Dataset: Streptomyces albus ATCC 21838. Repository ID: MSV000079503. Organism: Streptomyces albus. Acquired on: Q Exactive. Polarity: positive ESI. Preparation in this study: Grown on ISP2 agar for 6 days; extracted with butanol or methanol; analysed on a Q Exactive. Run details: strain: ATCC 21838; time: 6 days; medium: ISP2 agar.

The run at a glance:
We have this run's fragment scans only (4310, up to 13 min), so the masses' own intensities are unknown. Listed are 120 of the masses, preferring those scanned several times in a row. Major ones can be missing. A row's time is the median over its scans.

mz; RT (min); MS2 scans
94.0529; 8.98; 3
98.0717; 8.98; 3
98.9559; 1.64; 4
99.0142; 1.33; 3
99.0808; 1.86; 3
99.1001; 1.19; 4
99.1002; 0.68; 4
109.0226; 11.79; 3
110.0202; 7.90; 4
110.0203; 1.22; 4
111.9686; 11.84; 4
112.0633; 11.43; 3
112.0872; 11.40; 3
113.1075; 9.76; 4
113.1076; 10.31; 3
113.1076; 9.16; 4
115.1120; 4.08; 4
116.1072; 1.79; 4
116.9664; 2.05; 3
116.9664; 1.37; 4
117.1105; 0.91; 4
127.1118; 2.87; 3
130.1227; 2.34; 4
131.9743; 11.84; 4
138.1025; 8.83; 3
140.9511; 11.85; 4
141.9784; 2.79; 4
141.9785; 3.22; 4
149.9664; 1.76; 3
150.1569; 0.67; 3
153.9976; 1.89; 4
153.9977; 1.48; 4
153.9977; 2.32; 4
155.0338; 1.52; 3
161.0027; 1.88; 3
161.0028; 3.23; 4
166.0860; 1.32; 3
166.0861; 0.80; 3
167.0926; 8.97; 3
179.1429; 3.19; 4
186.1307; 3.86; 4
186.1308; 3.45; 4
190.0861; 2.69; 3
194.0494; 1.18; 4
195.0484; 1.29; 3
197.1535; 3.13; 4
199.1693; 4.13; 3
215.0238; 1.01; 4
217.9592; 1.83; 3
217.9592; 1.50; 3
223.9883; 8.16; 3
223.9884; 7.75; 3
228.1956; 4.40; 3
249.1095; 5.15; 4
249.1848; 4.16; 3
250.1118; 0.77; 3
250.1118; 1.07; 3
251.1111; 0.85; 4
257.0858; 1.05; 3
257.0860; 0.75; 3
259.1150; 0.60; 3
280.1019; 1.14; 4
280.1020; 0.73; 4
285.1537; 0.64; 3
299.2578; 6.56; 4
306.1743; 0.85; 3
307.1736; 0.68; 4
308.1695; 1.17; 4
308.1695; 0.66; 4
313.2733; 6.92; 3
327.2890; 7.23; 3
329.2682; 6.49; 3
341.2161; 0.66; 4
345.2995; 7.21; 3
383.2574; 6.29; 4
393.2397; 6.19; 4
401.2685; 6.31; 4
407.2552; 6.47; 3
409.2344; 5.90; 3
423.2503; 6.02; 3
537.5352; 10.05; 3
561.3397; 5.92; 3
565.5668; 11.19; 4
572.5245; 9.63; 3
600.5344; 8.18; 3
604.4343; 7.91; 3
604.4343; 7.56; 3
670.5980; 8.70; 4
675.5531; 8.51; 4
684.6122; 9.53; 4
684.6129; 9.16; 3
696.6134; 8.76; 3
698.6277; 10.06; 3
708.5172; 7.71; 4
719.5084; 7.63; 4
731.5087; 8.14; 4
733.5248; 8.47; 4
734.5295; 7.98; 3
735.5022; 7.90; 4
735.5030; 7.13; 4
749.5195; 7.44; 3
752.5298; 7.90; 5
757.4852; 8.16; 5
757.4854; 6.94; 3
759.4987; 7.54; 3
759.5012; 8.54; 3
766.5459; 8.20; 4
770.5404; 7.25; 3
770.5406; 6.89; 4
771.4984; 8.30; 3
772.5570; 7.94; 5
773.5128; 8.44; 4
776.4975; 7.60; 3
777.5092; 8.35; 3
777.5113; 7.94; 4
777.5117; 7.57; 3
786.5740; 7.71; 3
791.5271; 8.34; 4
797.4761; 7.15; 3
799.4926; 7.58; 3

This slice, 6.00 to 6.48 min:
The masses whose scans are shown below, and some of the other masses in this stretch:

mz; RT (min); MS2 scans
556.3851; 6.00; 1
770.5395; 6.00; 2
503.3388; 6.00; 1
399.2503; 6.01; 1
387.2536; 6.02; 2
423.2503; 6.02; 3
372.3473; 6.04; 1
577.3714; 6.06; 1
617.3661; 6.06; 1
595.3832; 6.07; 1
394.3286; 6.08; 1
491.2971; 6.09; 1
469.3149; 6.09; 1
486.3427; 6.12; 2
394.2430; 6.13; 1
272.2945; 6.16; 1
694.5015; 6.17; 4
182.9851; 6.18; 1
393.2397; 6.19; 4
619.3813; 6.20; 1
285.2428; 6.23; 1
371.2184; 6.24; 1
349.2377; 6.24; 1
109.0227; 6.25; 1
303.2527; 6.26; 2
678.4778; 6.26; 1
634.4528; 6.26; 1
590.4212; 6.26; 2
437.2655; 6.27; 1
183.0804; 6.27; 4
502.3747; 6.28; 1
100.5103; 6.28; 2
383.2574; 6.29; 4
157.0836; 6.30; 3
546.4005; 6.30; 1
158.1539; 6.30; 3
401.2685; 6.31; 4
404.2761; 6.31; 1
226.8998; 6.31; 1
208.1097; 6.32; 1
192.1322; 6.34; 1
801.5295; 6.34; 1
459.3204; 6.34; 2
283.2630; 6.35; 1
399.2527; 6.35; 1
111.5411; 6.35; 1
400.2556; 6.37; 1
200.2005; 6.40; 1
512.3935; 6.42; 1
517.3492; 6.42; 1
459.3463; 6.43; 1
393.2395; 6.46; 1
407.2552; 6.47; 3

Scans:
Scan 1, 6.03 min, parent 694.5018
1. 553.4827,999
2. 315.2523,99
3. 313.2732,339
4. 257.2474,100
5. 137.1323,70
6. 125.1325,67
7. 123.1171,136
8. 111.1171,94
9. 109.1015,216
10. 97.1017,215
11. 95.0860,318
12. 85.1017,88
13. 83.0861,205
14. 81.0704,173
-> Composition C36H73NO9P+; not identified further. Class: Glycerophospholipids.
Assigned peaks: m/z 81.0704 C6H9+ | m/z 83.0861 C6H11+ | m/z 85.1017 C6H13+ | m/z 95.0860 C7H11+ | m/z 97.1017 C7H13+ | m/z 109.1015 C8H13+ | m/z 111.1171 C8H15+ | m/z 123.1171 C9H15+ | m/z 125.1325 C9H17+ | m/z 137.1323 C10H17+ | m/z 257.2474 C16H33O2+ | m/z 313.2732 C19H37O3+ | m/z 315.2523 C18H35O4+ | m/z 553.4827 C34H65O5+ (loss of C2H8NO4P)

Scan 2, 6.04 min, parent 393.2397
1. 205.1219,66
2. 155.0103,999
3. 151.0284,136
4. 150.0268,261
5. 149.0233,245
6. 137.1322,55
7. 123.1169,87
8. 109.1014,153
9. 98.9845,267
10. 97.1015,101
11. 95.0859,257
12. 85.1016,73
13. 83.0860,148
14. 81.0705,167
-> Composition C19H38O6P+; not identified further. Class: Glycerophospholipids. This scan alone may not settle the call.
Assigned peaks: m/z 81.0705 C6H9+ | m/z 83.0860 C6H11+ | m/z 85.1016 C6H13+ | m/z 95.0859 C7H11+ | m/z 97.1015 C7H13+ | m/z 98.9845 H4O4P+ | m/z 109.1014 C8H13+ | m/z 123.1169 C9H15+ | m/z 137.1322 C10H17+ | m/z 149.0233 C8H5O3+ | m/z 155.0103 C3H8O5P+ | m/z 205.1219 C13H17O2+

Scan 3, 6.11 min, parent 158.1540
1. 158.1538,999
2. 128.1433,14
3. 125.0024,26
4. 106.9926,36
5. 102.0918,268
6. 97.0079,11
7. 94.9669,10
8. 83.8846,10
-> Likely formula C9H19NO ([M+H]+, ion C9H20NO+).
Assigned peaks: m/z 102.0918 C5H12NO+ (loss of C4H8) | m/z 128.1433 C8H18N+ (loss of CH2O) | m/z 158.1538 precursor
Structure candidates for C9H19NO [M+H]+, most likely first: 0.23 N,N-dibutylformamide, CCCCN(C=O)CCCC | 0.77 not listed

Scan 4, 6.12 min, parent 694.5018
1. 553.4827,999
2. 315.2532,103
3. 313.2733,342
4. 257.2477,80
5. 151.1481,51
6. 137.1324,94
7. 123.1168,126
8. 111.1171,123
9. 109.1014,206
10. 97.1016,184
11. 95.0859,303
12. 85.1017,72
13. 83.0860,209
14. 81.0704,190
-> Composition C36H73NO9P+; not identified further.
Assigned peaks: m/z 81.0704 C6H9+ | m/z 83.0860 C6H11+ | m/z 85.1017 C6H13+ | m/z 95.0859 C7H11+ | m/z 97.1016 C7H13+ | m/z 109.1014 C8H13+ | m/z 111.1171 C8H15+ | m/z 123.1168 C9H15+ | m/z 137.1324 C10H17+ | m/z 151.1481 C11H19+ | m/z 257.2477 C16H33O2+ | m/z 313.2733 C19H37O3+ | m/z 315.2532 C18H35O4+ | m/z 553.4827 C34H65O5+ (loss of C2H8NO4P)

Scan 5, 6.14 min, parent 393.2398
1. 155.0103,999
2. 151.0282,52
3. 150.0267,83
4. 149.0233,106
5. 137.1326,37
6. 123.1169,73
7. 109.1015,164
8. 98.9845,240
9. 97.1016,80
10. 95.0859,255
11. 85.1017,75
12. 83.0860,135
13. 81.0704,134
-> Composition C19H38O6P+; not identified further.
Assigned peaks: m/z 81.0704 C6H9+ | m/z 83.0860 C6H11+ | m/z 85.1017 C6H13+ | m/z 95.0859 C7H11+ | m/z 97.1016 C7H13+ | m/z 98.9845 H4O4P+ | m/z 109.1015 C8H13+ | m/z 123.1169 C9H15+ | m/z 149.0233 C8H5O3+ | m/z 155.0103 C3H8O5P+

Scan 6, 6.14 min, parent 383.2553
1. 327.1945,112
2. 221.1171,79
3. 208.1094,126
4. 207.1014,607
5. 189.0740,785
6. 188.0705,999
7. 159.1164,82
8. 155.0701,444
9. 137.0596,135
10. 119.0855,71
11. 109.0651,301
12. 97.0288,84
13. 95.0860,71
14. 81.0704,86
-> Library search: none. No formula scored well. Mass differences fit C4H8 to 327.1945. Small ions: 119.0855 C9H11+, 109.0651 C7H9O+, 97.0288 C5H5O2+, 95.0860 C7H11+, 81.0704 C6H9+.

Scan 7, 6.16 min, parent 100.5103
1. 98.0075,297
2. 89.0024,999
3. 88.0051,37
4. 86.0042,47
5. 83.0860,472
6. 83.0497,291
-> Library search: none. No formula scored well.

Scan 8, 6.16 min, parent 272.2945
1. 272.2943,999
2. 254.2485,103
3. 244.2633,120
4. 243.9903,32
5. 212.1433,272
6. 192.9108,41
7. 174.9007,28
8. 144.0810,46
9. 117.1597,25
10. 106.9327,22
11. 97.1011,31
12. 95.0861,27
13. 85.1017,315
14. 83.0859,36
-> Composition C17H38NO+; not identified further.

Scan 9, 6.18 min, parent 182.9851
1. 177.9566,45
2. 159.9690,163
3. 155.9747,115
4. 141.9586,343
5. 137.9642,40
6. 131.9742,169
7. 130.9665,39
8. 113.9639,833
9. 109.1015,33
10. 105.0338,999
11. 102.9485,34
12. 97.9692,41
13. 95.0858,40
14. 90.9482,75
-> Likely inorganic or metal-containing ion.

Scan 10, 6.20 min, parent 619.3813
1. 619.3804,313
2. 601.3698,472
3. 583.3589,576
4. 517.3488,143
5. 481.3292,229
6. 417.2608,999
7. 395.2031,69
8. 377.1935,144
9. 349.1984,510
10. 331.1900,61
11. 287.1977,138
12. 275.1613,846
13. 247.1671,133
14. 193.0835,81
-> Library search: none. No formula scored well.

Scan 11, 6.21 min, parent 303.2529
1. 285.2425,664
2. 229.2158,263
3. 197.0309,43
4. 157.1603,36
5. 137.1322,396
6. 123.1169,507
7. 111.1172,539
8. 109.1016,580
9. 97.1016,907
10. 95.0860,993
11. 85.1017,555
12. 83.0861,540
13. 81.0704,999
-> Level 3: C17H34O4 | [M+H]+ | MG 14:0 or isomer.
Assigned peaks: m/z 81.0704 C6H9+ | m/z 83.0861 C6H11+ | m/z 85.1017 C6H13+ | m/z 95.0860 C7H11+ | m/z 97.1016 C7H13+ | m/z 109.1016 C8H13+ | m/z 111.1172 C8H15+ (loss of C9H20O4) | m/z 123.1169 C9H15+ | m/z 137.1322 C10H17+ | m/z 229.2158 C14H29O2+ (loss of C3H6O2) | m/z 285.2425 C17H33O3+ (loss of H2O)

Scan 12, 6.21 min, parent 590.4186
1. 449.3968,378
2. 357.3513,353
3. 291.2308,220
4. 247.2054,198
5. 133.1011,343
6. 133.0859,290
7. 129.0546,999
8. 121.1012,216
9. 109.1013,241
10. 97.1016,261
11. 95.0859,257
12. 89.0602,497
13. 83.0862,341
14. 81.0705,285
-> Ion formula probably C31H61NO7P+. This scan alone may not settle the call.
Assigned peaks: m/z 81.0705 C6H9+ | m/z 83.0862 C6H11+ | m/z 95.0859 C7H11+ | m/z 97.1016 C7H13+ | m/z 109.1013 C8H13+ | m/z 121.1012 C9H13+ | m/z 129.0546 C6H9O3+ | m/z 133.1011 C10H13+ | m/z 247.2054 C17H27O+ | m/z 357.3513 C26H45+

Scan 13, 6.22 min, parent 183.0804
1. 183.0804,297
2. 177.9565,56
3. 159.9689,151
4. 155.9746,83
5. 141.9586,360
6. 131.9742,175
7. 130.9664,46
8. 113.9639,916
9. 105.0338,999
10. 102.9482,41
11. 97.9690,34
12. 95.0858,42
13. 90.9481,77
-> [M+H]+ of C13H10O, probably Benzophenone, O=C(c1ccccc1)c1ccccc1. Much of the strong signal is not assigned to this ion.

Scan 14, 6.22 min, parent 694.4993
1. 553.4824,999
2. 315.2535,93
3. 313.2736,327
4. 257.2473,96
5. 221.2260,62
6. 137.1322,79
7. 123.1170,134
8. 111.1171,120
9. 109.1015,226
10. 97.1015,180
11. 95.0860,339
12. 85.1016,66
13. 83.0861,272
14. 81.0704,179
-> Composition C36H73NO9P+; not identified further. Class: Glycerophospholipids.
Assigned peaks: m/z 81.0704 C6H9+ | m/z 83.0861 C6H11+ | m/z 85.1016 C6H13+ | m/z 95.0860 C7H11+ | m/z 97.1015 C7H13+ | m/z 109.1015 C8H13+ | m/z 111.1171 C8H15+ | m/z 123.1170 C9H15+ | m/z 137.1322 C10H17+ | m/z 221.2260 C16H29+ | m/z 257.2473 C16H33O2+ | m/z 313.2736 C19H37O3+ | m/z 315.2535 C18H35O4+ | m/z 553.4824 C34H65O5+ (loss of C2H8NO4P)

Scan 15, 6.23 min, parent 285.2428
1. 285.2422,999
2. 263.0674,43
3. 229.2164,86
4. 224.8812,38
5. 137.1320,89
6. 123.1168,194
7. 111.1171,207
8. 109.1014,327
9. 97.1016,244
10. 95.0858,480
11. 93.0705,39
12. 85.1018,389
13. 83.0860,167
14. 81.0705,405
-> Elutes with scan 11, and the two masses fit one molecule, C17H34O4, as [M+H]+ there and [M+H-H2O]+ here. A weak lead: MG 14:0, C17H34O4, [M+H-H2O]+.
Assigned peaks: m/z 81.0705 C6H9+ | m/z 83.0860 C6H11+ | m/z 85.1018 C6H13+ | m/z 93.0705 C7H9+ | m/z 95.0858 C7H11+ (loss of C10H22O3) | m/z 97.1016 C7H13+ (loss of C10H20O3) | m/z 109.1014 C8H13+ (loss of C9H20O3) | m/z 111.1171 C8H15+ (loss of C9H18O3) | m/z 123.1168 C9H15+ (loss of C8H18O3) | m/z 137.1320 C10H17+ (loss of C7H16O3) | m/z 229.2164 C14H29O2+ (loss of C3H4O) | m/z 285.2422 precursor

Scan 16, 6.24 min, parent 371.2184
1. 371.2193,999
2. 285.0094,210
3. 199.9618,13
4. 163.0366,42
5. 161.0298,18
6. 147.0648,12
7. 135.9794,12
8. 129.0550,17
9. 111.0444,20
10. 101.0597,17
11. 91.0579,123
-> Composition C21H32NaO4+; not identified further. Another ion of the same compound would help confirm this.

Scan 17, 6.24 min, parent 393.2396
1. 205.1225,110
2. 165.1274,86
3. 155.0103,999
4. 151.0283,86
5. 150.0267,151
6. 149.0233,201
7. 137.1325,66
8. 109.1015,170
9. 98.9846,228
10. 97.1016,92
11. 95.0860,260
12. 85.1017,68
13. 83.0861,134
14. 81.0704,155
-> Composition C19H38O6P+; not identified further. Class: Glycerophospholipids.
Assigned peaks: m/z 81.0704 C6H9+ | m/z 83.0861 C6H11+ | m/z 85.1017 C6H13+ | m/z 95.0860 C7H11+ | m/z 97.1016 C7H13+ | m/z 98.9846 H4O4P+ | m/z 109.1015 C8H13+ | m/z 137.1325 C10H17+ | m/z 149.0233 C8H5O3+ | m/z 155.0103 C3H8O5P+ | m/z 165.1274 C11H17O+ | m/z 205.1225 C13H17O2+

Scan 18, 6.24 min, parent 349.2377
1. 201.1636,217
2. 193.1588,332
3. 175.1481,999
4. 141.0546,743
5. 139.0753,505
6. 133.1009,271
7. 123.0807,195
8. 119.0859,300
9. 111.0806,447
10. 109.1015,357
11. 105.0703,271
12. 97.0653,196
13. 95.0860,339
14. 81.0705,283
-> Likely formula C21H32O4 ([M+H]+, ion C21H33O4+).
Assigned peaks: m/z 81.0705 C6H9+ | m/z 95.0860 C7H11+ | m/z 97.0653 C6H9O+ | m/z 105.0703 C8H9+ | m/z 109.1015 C8H13+ | m/z 111.0806 C7H11O+ | m/z 119.0859 C9H11+ | m/z 123.0807 C8H11O+ | m/z 133.1009 C10H13+ | m/z 139.0753 C8H11O2+ | m/z 141.0546 C7H9O3+ | m/z 175.1481 C13H19+ (loss of C8H14O4) | m/z 193.1588 C13H21O+ (loss of C8H12O3) | m/z 201.1636 C15H21+ (loss of C6H12O4)

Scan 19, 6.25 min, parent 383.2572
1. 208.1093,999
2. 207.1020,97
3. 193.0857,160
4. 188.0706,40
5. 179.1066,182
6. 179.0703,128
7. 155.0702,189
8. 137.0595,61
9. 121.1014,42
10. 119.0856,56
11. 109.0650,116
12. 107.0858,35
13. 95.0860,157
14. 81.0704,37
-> Ion formula probably C25H35O3+.
Assigned peaks: m/z 95.0860 C7H11+ | m/z 109.0650 C7H9O+ | m/z 119.0856 C9H11+ | m/z 121.1014 C9H13+ | m/z 137.0595 C8H9O2+ | m/z 155.0702 C8H11O3+ | m/z 179.0703 C10H11O3+ | m/z 179.1066 C11H15O2+ | m/z 193.0857 C11H13O3+ (loss of C14H22) | m/z 207.1020 C12H15O3+ (loss of C13H20) | m/z 208.1093 C12H16O3+•
Structure candidates, most likely first: 0.16 Actinopyrone D, CC=C(C)C(O)C(C)C=C(C)C=CCC(C)C=Cc1oc(OC)c(C)c(=O)c1C as [M+H-H2O]+ | 0.12 CC=C(C)C=C(C)C=C(C)C=CCC(C)C=Cc1oc(OC)c(C)c(=O)c1C as [M+H]+ (in silico) | 0.03 CC=C(C)C=C(C)C=C(C)C=CCCC=Cc1oc(OC)c(CC)c(=O)c1C as [M+H]+ (in silico) | 0.69 not listed

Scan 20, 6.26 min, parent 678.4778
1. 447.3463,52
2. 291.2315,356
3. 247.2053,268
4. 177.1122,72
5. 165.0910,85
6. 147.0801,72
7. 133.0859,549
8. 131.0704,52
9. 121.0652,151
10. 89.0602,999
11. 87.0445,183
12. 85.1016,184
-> Tentatively CCCCCCCCCc1ccc(OCCOCCOCCOCCOCCOCCOCCOCCOCCOCCO)cc1 or a related isomer (C35H64O11, [M+NH4]+).
Assigned peaks: m/z 85.1016 C6H13+ | m/z 87.0445 C4H7O2+ | m/z 89.0602 C4H9O2+ | m/z 121.0652 C8H9O+ | m/z 131.0704 C6H11O3+ | m/z 133.0859 C6H13O3+ | m/z 147.0801 C10H11O+ | m/z 165.0910 C10H13O2+ | m/z 177.1122 C8H17O4+ | m/z 247.2053 C17H27O+ | m/z 291.2315 C19H31O2+
Structure candidates for C35H64O11 [M+NH4]+, most likely first: 0.18 CCCCCCCCCc1ccc(OCCOCCOCCOCCOCCOCCOCCOCCOCCOCCO)cc1 | 0.14 CCCCCCC(C)(C)c1ccc(OCCOCCOCCOCCOCCOCCOCCOCCOCCOCCO)cc1 | 0.06 CC(C)CC(C)CC(C)c1ccc(OCCOCCOCCOCCOCCOCCOCCOCCOCCOCCO)cc1 | 0.62 not listed

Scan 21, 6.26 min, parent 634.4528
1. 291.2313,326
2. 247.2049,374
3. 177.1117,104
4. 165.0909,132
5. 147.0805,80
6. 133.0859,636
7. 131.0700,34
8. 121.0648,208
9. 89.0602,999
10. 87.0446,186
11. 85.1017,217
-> [M+NH4]+ of C33H60O10; best candidate, uncertain: Nonoxynol-9, CCCCCCCCCc1ccc(OCCOCCOCCOCCOCCOCCOCCOCCOCCO)cc1.
Assigned peaks: m/z 85.1017 C6H13+ | m/z 87.0446 C4H7O2+ | m/z 89.0602 C4H9O2+ | m/z 121.0648 C8H9O+ | m/z 133.0859 C6H13O3+ | m/z 147.0805 C10H11O+ | m/z 165.0909 C10H13O2+ | m/z 177.1117 C8H17O4+ | m/z 291.2313 C19H31O2+
Structure candidates for C33H60O10 [M+NH4]+, most likely first: 0.52 Nonoxynol-9, CCCCCCCCCc1ccc(OCCOCCOCCOCCOCCOCCOCCOCCOCCO)cc1 | 0.08 CCCCCCC(C)(C)c1ccc(OCCOCCOCCOCCOCCOCCOCCOCCOCCO)cc1 | 0.06 CCC(C)CC(C)(CC)c1ccc(OCCOCCOCCOCCOCCOCCOCCOCCOCCO)cc1 | 0.06 CCC(C)CCC(CC)c1ccc(OCCOCCOCCOCCOCCOCCOCCOCCOCCO)cc1 | 0.28 not listed

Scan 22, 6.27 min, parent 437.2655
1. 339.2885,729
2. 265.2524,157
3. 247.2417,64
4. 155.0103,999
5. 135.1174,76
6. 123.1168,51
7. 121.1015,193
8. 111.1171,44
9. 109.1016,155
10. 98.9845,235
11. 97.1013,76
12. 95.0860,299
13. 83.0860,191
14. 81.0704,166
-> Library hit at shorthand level: LPA 18:1 | C21H41O7P | [M+H]+. Double-bond position and branching are not determined.
Assigned peaks: m/z 81.0704 C6H9+ | m/z 83.0860 C6H11+ | m/z 95.0860 C7H11+ | m/z 97.1013 C7H13+ | m/z 98.9845 H4O4P+ | m/z 109.1016 C8H13+ | m/z 111.1171 C8H15+ | m/z 121.1015 C9H13+ | m/z 123.1168 C9H15+ | m/z 135.1174 C10H15+ | m/z 155.0103 C3H8O5P+ | m/z 247.2417 C18H31+ | m/z 265.2524 C18H33O+ (loss of C3H9O6P)

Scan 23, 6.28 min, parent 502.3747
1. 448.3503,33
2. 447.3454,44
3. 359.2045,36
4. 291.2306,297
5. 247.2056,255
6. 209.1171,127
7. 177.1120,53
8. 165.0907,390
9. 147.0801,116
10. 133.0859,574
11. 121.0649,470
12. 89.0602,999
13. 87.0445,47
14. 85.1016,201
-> Likely formula C27H48O7 ([M+NH4]+, ion C27H52NO7+). Class: Benzene and substituted derivatives.
Assigned peaks: m/z 85.1016 C6H13+ | m/z 87.0445 C4H7O2+ | m/z 121.0649 C8H9O+ | m/z 147.0801 C10H11O+ | m/z 165.0907 C10H13O2+ | m/z 209.1171 C12H17O3+ | m/z 247.2056 C17H27O+
Structure candidates for C27H48O7 [M+NH4]+, most likely first: 0.21 CCCCCCC(C)(C)c1ccc(OCCOCCOCCOCCOCCOCCO)cc1 | 0.14 CCCCCCCCCc1ccc(OCCOCCOCCOCCOCCOCCO)cc1 | 0.65 not listed

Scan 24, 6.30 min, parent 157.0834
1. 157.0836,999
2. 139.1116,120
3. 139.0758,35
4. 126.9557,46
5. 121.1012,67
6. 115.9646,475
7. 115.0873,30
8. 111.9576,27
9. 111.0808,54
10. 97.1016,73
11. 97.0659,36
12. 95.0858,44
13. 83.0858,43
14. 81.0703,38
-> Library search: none. No formula scored well. Small ions: 115.0873 C5H11N2O+.

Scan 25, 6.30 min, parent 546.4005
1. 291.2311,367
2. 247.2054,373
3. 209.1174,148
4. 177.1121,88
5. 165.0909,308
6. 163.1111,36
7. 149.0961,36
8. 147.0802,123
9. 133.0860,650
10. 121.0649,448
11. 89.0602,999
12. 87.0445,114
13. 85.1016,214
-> Tentatively CCCCCCCCCc1ccc(OCCOCCOCCOCCOCCOCCOCCO)cc1 or a related isomer (C29H52O8, [M+NH4]+). Class: Benzene and substituted derivatives.
Assigned peaks: m/z 85.1016 C6H13+ | m/z 87.0445 C4H7O2+ | m/z 121.0649 C8H9O+ | m/z 147.0802 C10H11O+ | m/z 165.0909 C10H13O2+ | m/z 209.1174 C12H17O3+ | m/z 247.2054 C17H27O+
Structure candidates for C29H52O8 [M+NH4]+, most likely first: 0.22 CCCCCCCCCc1ccc(OCCOCCOCCOCCOCCOCCOCCO)cc1 | 0.18 CCCCCCC(C)(C)c1ccc(OCCOCCOCCOCCOCCOCCOCCO)cc1 | 0.60 not listed

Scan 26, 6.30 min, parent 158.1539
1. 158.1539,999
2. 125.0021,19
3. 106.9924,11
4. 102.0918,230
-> Likely formula C9H19NO ([M+H]+, ion C9H20NO+).
Assigned peaks: m/z 102.0918 C5H12NO+ (loss of C4H8) | m/z 158.1539 precursor

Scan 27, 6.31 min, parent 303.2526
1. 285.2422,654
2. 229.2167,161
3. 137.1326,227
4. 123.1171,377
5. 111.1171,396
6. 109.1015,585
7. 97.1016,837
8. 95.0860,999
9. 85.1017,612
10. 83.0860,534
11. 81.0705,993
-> Level 3: C17H34O4 | [M+H]+ | MG 14:0 or isomer. The spectrum gives chain length, not branching or attachment site.
Assigned peaks: m/z 81.0705 C6H9+ | m/z 83.0860 C6H11+ | m/z 85.1017 C6H13+ | m/z 95.0860 C7H11+ | m/z 97.1016 C7H13+ | m/z 109.1015 C8H13+ | m/z 111.1171 C8H15+ (loss of C9H20O4) | m/z 123.1171 C9H15+ | m/z 137.1326 C10H17+ | m/z 229.2167 C14H29O2+ (loss of C3H6O2) | m/z 285.2422 C17H33O3+ (loss of H2O)

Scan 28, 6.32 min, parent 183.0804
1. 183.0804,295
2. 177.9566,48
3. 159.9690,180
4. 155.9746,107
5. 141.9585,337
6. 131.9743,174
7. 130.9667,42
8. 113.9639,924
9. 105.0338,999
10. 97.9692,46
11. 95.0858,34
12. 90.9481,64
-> [M+H]+ of C13H10O, probably Benzophenone, O=C(c1ccccc1)c1ccccc1. Much of the strong signal is not assigned to this ion.

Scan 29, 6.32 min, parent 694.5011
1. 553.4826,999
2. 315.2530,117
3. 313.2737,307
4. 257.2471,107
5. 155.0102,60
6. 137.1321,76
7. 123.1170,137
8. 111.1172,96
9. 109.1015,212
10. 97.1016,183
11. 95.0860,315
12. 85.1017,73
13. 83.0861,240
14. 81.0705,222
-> Composition C36H73NO9P+; not identified further.
Assigned peaks: m/z 81.0705 C6H9+ | m/z 83.0861 C6H11+ | m/z 85.1017 C6H13+ | m/z 95.0860 C7H11+ | m/z 97.1016 C7H13+ | m/z 109.1015 C8H13+ | m/z 111.1172 C8H15+ | m/z 123.1170 C9H15+ | m/z 137.1321 C10H17+ | m/z 155.0102 C3H8O5P+ | m/z 257.2471 C16H33O2+ | m/z 313.2737 C19H37O3+ | m/z 315.2530 C18H35O4+ | m/z 553.4826 C34H65O5+ (loss of C2H8NO4P)

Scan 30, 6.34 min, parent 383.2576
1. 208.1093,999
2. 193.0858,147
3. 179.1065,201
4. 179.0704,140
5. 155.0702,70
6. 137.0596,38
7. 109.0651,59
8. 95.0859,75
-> Ion formula probably C25H35O3+.
Assigned peaks: m/z 95.0859 C7H11+ | m/z 109.0651 C7H9O+ | m/z 155.0702 C8H11O3+ | m/z 179.0704 C10H11O3+ | m/z 179.1065 C11H15O2+ | m/z 193.0858 C11H13O3+ (loss of C14H22) | m/z 208.1093 C12H16O3+•

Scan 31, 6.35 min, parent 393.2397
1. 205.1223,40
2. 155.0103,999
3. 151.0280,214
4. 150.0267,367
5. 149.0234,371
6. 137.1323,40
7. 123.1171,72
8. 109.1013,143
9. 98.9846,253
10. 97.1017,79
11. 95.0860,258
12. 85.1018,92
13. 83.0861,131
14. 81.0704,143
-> Composition C19H38O6P+; not identified further. This scan alone may not settle the call.
Assigned peaks: m/z 81.0704 C6H9+ | m/z 83.0861 C6H11+ | m/z 85.1018 C6H13+ | m/z 95.0860 C7H11+ | m/z 97.1017 C7H13+ | m/z 98.9846 H4O4P+ | m/z 109.1013 C8H13+ | m/z 123.1171 C9H15+ | m/z 137.1323 C10H17+ | m/z 149.0234 C8H5O3+ | m/z 155.0103 C3H8O5P+ | m/z 205.1223 C13H17O2+

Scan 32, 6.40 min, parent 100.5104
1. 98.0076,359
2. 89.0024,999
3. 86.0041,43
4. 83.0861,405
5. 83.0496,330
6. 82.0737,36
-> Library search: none. No formula scored well.

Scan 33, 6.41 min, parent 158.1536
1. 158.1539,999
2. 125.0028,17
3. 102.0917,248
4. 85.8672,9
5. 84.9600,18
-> Likely formula C9H19NO ([M+H]+, ion C9H20NO+).
Assigned peaks: m/z 102.0917 C5H12NO+ (loss of C4H8) | m/z 158.1539 precursor

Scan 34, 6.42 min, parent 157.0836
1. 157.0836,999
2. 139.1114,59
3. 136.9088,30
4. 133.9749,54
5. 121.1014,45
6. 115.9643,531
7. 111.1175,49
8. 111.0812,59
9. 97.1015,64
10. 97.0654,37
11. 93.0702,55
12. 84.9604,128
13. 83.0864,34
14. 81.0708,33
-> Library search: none. No formula scored well.

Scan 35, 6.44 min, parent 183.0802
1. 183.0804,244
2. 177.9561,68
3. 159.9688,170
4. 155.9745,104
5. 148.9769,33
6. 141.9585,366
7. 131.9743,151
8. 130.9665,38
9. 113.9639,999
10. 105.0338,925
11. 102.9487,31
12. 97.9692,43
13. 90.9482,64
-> Ion formula probably C13H11O+. Much of the strong signal is not assigned to this ion.

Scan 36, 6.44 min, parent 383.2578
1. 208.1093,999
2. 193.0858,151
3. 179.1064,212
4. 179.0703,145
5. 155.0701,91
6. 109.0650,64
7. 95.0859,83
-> Ion formula probably C25H35O3+. Class: Prenol lipids.
Assigned peaks: m/z 95.0859 C7H11+ | m/z 109.0650 C7H9O+ | m/z 155.0701 C8H11O3+ | m/z 179.0703 C10H11O3+ | m/z 179.1064 C11H15O2+ | m/z 193.0858 C11H13O3+ (loss of C14H22) | m/z 208.1093 C12H16O3+•

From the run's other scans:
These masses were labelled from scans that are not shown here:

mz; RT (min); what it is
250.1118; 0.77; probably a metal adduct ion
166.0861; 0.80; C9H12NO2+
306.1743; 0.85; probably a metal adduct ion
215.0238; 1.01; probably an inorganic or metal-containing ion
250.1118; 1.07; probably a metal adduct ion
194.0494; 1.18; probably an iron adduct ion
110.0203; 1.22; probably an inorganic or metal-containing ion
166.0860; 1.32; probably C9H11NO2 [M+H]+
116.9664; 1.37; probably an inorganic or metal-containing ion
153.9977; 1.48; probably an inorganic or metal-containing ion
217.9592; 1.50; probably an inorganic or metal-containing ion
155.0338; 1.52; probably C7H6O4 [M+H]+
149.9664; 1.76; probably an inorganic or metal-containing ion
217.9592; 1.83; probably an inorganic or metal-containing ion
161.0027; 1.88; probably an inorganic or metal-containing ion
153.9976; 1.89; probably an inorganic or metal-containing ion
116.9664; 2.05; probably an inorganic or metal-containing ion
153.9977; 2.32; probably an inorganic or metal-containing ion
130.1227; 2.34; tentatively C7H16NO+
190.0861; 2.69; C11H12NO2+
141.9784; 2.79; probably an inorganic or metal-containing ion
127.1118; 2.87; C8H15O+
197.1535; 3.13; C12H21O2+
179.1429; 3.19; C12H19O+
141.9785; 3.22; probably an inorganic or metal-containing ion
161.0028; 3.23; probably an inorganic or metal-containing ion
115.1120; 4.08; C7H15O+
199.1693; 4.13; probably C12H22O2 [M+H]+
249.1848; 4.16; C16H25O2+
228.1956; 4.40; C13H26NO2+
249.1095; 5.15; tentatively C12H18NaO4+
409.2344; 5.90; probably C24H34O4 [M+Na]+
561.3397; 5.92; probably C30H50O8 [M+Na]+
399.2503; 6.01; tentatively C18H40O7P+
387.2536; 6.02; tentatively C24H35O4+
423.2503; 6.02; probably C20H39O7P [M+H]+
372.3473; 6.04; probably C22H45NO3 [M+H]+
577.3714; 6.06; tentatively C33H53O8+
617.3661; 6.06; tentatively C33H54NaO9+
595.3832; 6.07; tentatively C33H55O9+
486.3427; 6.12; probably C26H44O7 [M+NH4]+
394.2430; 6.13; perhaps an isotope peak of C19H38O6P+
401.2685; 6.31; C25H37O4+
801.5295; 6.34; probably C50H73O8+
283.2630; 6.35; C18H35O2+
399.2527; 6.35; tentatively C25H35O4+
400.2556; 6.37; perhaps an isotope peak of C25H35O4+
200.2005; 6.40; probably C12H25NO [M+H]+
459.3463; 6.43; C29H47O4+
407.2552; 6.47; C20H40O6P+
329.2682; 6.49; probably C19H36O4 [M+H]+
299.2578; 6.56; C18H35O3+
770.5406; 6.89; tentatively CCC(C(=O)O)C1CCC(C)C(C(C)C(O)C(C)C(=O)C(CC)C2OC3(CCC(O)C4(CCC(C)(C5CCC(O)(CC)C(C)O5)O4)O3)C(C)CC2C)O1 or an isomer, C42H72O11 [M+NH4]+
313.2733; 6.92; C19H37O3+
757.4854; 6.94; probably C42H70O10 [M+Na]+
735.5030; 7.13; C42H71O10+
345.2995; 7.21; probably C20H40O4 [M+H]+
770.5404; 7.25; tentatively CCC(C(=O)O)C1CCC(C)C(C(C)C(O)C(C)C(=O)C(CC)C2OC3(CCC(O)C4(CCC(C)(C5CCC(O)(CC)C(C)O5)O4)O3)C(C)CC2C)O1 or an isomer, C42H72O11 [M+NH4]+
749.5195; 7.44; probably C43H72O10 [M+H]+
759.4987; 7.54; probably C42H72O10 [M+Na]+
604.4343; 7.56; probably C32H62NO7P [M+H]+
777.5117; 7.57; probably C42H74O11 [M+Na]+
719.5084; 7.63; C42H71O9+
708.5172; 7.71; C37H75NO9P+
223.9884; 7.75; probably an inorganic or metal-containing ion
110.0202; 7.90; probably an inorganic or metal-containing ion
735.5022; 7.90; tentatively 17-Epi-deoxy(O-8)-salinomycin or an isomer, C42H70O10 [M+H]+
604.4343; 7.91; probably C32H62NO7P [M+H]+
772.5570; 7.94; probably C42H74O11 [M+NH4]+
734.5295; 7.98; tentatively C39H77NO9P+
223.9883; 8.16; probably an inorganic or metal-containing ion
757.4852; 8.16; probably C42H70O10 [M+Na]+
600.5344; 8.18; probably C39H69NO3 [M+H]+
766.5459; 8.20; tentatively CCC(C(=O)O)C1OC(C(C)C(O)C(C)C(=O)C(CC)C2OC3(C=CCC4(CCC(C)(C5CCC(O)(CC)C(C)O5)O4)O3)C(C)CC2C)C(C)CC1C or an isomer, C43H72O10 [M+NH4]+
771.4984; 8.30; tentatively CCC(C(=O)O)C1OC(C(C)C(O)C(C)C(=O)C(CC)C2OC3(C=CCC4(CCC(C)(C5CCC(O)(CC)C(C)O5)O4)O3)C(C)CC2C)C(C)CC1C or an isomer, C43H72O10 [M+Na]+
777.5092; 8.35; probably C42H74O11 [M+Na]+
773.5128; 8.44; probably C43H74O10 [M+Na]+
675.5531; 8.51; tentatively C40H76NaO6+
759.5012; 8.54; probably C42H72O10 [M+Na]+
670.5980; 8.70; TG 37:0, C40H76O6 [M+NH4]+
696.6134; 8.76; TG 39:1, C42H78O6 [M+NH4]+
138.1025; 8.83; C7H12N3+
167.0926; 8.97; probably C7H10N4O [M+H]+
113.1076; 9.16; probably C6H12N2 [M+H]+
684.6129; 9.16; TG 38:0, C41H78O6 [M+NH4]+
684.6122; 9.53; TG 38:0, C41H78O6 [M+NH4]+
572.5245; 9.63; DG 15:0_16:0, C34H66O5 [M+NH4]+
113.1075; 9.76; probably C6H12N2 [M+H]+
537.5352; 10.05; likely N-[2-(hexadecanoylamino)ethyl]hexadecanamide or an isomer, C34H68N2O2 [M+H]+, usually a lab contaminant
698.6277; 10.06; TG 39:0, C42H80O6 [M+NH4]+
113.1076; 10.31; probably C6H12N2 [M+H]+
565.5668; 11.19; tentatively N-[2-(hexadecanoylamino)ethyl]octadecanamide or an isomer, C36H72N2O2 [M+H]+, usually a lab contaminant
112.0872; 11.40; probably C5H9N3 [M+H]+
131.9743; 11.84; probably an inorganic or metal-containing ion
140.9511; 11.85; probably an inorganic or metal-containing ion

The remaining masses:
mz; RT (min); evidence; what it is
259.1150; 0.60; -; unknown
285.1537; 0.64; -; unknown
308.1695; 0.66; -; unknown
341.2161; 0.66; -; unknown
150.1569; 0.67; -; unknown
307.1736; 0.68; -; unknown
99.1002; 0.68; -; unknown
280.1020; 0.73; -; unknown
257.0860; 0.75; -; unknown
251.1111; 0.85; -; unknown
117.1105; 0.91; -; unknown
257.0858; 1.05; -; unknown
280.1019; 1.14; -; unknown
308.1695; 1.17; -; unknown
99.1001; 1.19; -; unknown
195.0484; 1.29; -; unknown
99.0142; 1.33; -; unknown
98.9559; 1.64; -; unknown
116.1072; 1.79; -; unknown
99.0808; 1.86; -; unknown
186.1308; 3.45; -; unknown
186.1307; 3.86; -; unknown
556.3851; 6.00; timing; probably [M+NH4]+ of the molecule that gives 561.3397 (C30H50O8)
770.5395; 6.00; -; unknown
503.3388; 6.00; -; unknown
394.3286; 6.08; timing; probably [M+Na]+ of the molecule that gives 372.3473 (C22H45NO3)
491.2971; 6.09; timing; probably [M+Na]+ of the molecule that gives 486.3427 (C26H44O7)
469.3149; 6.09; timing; probably [M+H]+ of the molecule that gives 486.3427 (C26H44O7)
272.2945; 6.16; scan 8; probably C17H38NO+
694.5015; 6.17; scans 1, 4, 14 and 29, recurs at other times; C36H73NO9P+ (perhaps background, or a peak's tail)
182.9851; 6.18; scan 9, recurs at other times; probably an inorganic or metal-containing ion (perhaps background, or a peak's tail)
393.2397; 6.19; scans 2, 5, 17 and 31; probably C19H38O6P+
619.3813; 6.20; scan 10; unknown
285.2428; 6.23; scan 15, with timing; probably [M+H-H2O]+ of the molecule that gives 303.2527 (tentatively MG 14:0 or an isomer)
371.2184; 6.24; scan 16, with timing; probably [M+Na]+ of the molecule that gives 349.2377 (C21H32O4)
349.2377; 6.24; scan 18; probably C21H32O4 [M+H]+
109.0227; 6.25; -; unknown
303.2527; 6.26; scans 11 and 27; tentatively MG 14:0 or an isomer, C17H34O4 [M+H]+
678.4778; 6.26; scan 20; tentatively CCCCCCCCCc1ccc(OCCOCCOCCOCCOCCOCCOCCOCCOCCOCCO)cc1 or an isomer, C35H64O11 [M+NH4]+, usually a lab contaminant
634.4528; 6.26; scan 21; tentatively Nonoxynol-9, C33H60O10 [M+NH4]+, usually a lab contaminant
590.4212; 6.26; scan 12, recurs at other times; tentatively C31H61NO7P+ (perhaps background, or a peak's tail)
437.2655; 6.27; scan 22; putatively LPA 18:1, C21H41O7P [M+H]+
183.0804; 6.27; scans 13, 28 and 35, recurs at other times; likely Benzophenone, C13H10O [M+H]+ (the spectrum may be mixed), usually a lab contaminant (perhaps background, or a peak's tail)
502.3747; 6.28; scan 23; probably C27H48O7 [M+NH4]+
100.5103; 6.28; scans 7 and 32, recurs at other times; unknown (perhaps background, or a peak's tail)
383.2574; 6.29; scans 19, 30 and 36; tentatively C25H35O3+
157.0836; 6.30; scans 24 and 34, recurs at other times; unknown (perhaps background, or a peak's tail)
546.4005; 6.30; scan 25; tentatively CCCCCCCCCc1ccc(OCCOCCOCCOCCOCCOCCOCCO)cc1 or an isomer, C29H52O8 [M+NH4]+, usually a lab contaminant
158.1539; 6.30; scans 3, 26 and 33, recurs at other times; probably C9H19NO [M+H]+ (perhaps background, or a peak's tail)
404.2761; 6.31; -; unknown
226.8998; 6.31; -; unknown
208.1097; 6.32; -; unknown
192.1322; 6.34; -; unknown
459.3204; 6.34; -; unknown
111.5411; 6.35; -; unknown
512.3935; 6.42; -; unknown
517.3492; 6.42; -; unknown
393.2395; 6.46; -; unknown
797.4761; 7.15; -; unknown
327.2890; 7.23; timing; probably [M+H-H2O]+ of the molecule that gives 345.2995 (C20H40O4)
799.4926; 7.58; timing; probably [M+2Na-H]+ of the molecule that gives 777.5117 (C42H74O11)
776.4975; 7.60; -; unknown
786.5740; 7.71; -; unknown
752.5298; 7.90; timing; probably [M+NH4]+ of the molecule that gives 735.5022 (tentatively 17-Epi-deoxy(O-8)-salinomycin or an isomer)
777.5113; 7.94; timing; probably [M+Na]+ of the molecule that gives 772.5570 (C42H74O11)
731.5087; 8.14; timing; probably [M+H-H2O]+ of the molecule that gives 766.5459 (C43H72O10)
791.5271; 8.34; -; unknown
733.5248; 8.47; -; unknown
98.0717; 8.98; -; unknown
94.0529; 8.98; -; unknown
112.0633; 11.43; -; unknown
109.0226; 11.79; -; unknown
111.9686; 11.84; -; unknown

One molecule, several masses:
- At 5.92 min, 2 masses probably come from one molecule, C30H50O8: 561.3397 [M+Na]+ and 556.3851 [M+NH4]+.
- At 6.04 min, 2 masses probably come from one molecule, C22H45NO3: 372.3473 [M+H]+ and 394.3286 [M+Na]+.
- At 6.12 min, 3 masses probably come from one molecule, C26H44O7: 486.3427 [M+NH4]+, 469.3149 [M+H]+ and 491.2971 [M+Na]+.
- At 6.24 min, 2 masses probably come from one molecule, C21H32O4: 349.2377 [M+H]+ and 371.2184 [M+Na]+.
- At 6.26 min, 2 masses probably come from one molecule, tentatively MG 14:0 or an isomer (C17H34O4): 303.2527 [M+H]+ and 285.2428 [M+H-H2O]+.
- At 7.21 min, 2 masses probably come from one molecule, C20H40O4: 345.2995 [M+H]+ and 327.2890 [M+H-H2O]+.
- At 7.57 min, 2 masses probably come from one molecule, C42H74O11: 777.5117 [M+Na]+ and 799.4926 [M+2Na-H]+.
- At 7.90 min, 2 masses probably come from one molecule, tentatively 17-Epi-deoxy(O-8)-salinomycin or an isomer (C42H70O10): 735.5022 [M+H]+ and 752.5298 [M+NH4]+.
- At 7.94 min, 2 masses probably come from one molecule, C42H74O11: 772.5570 [M+NH4]+ and 777.5113 [M+Na]+.
- At 8.20 min, 2 masses probably come from one molecule, tentatively CCC(C(=O)O)C1OC(C(C)C(O)C(C)C(=O)C(CC)C2OC3(C=CCC4(CCC(C)(C5CCC(O)(CC)C(C)O5)O4)O3)C(C)CC2C)C(C)CC1C or an isomer (C43H72O10): 766.5459 [M+NH4]+ and 731.5087 [M+H-H2O]+.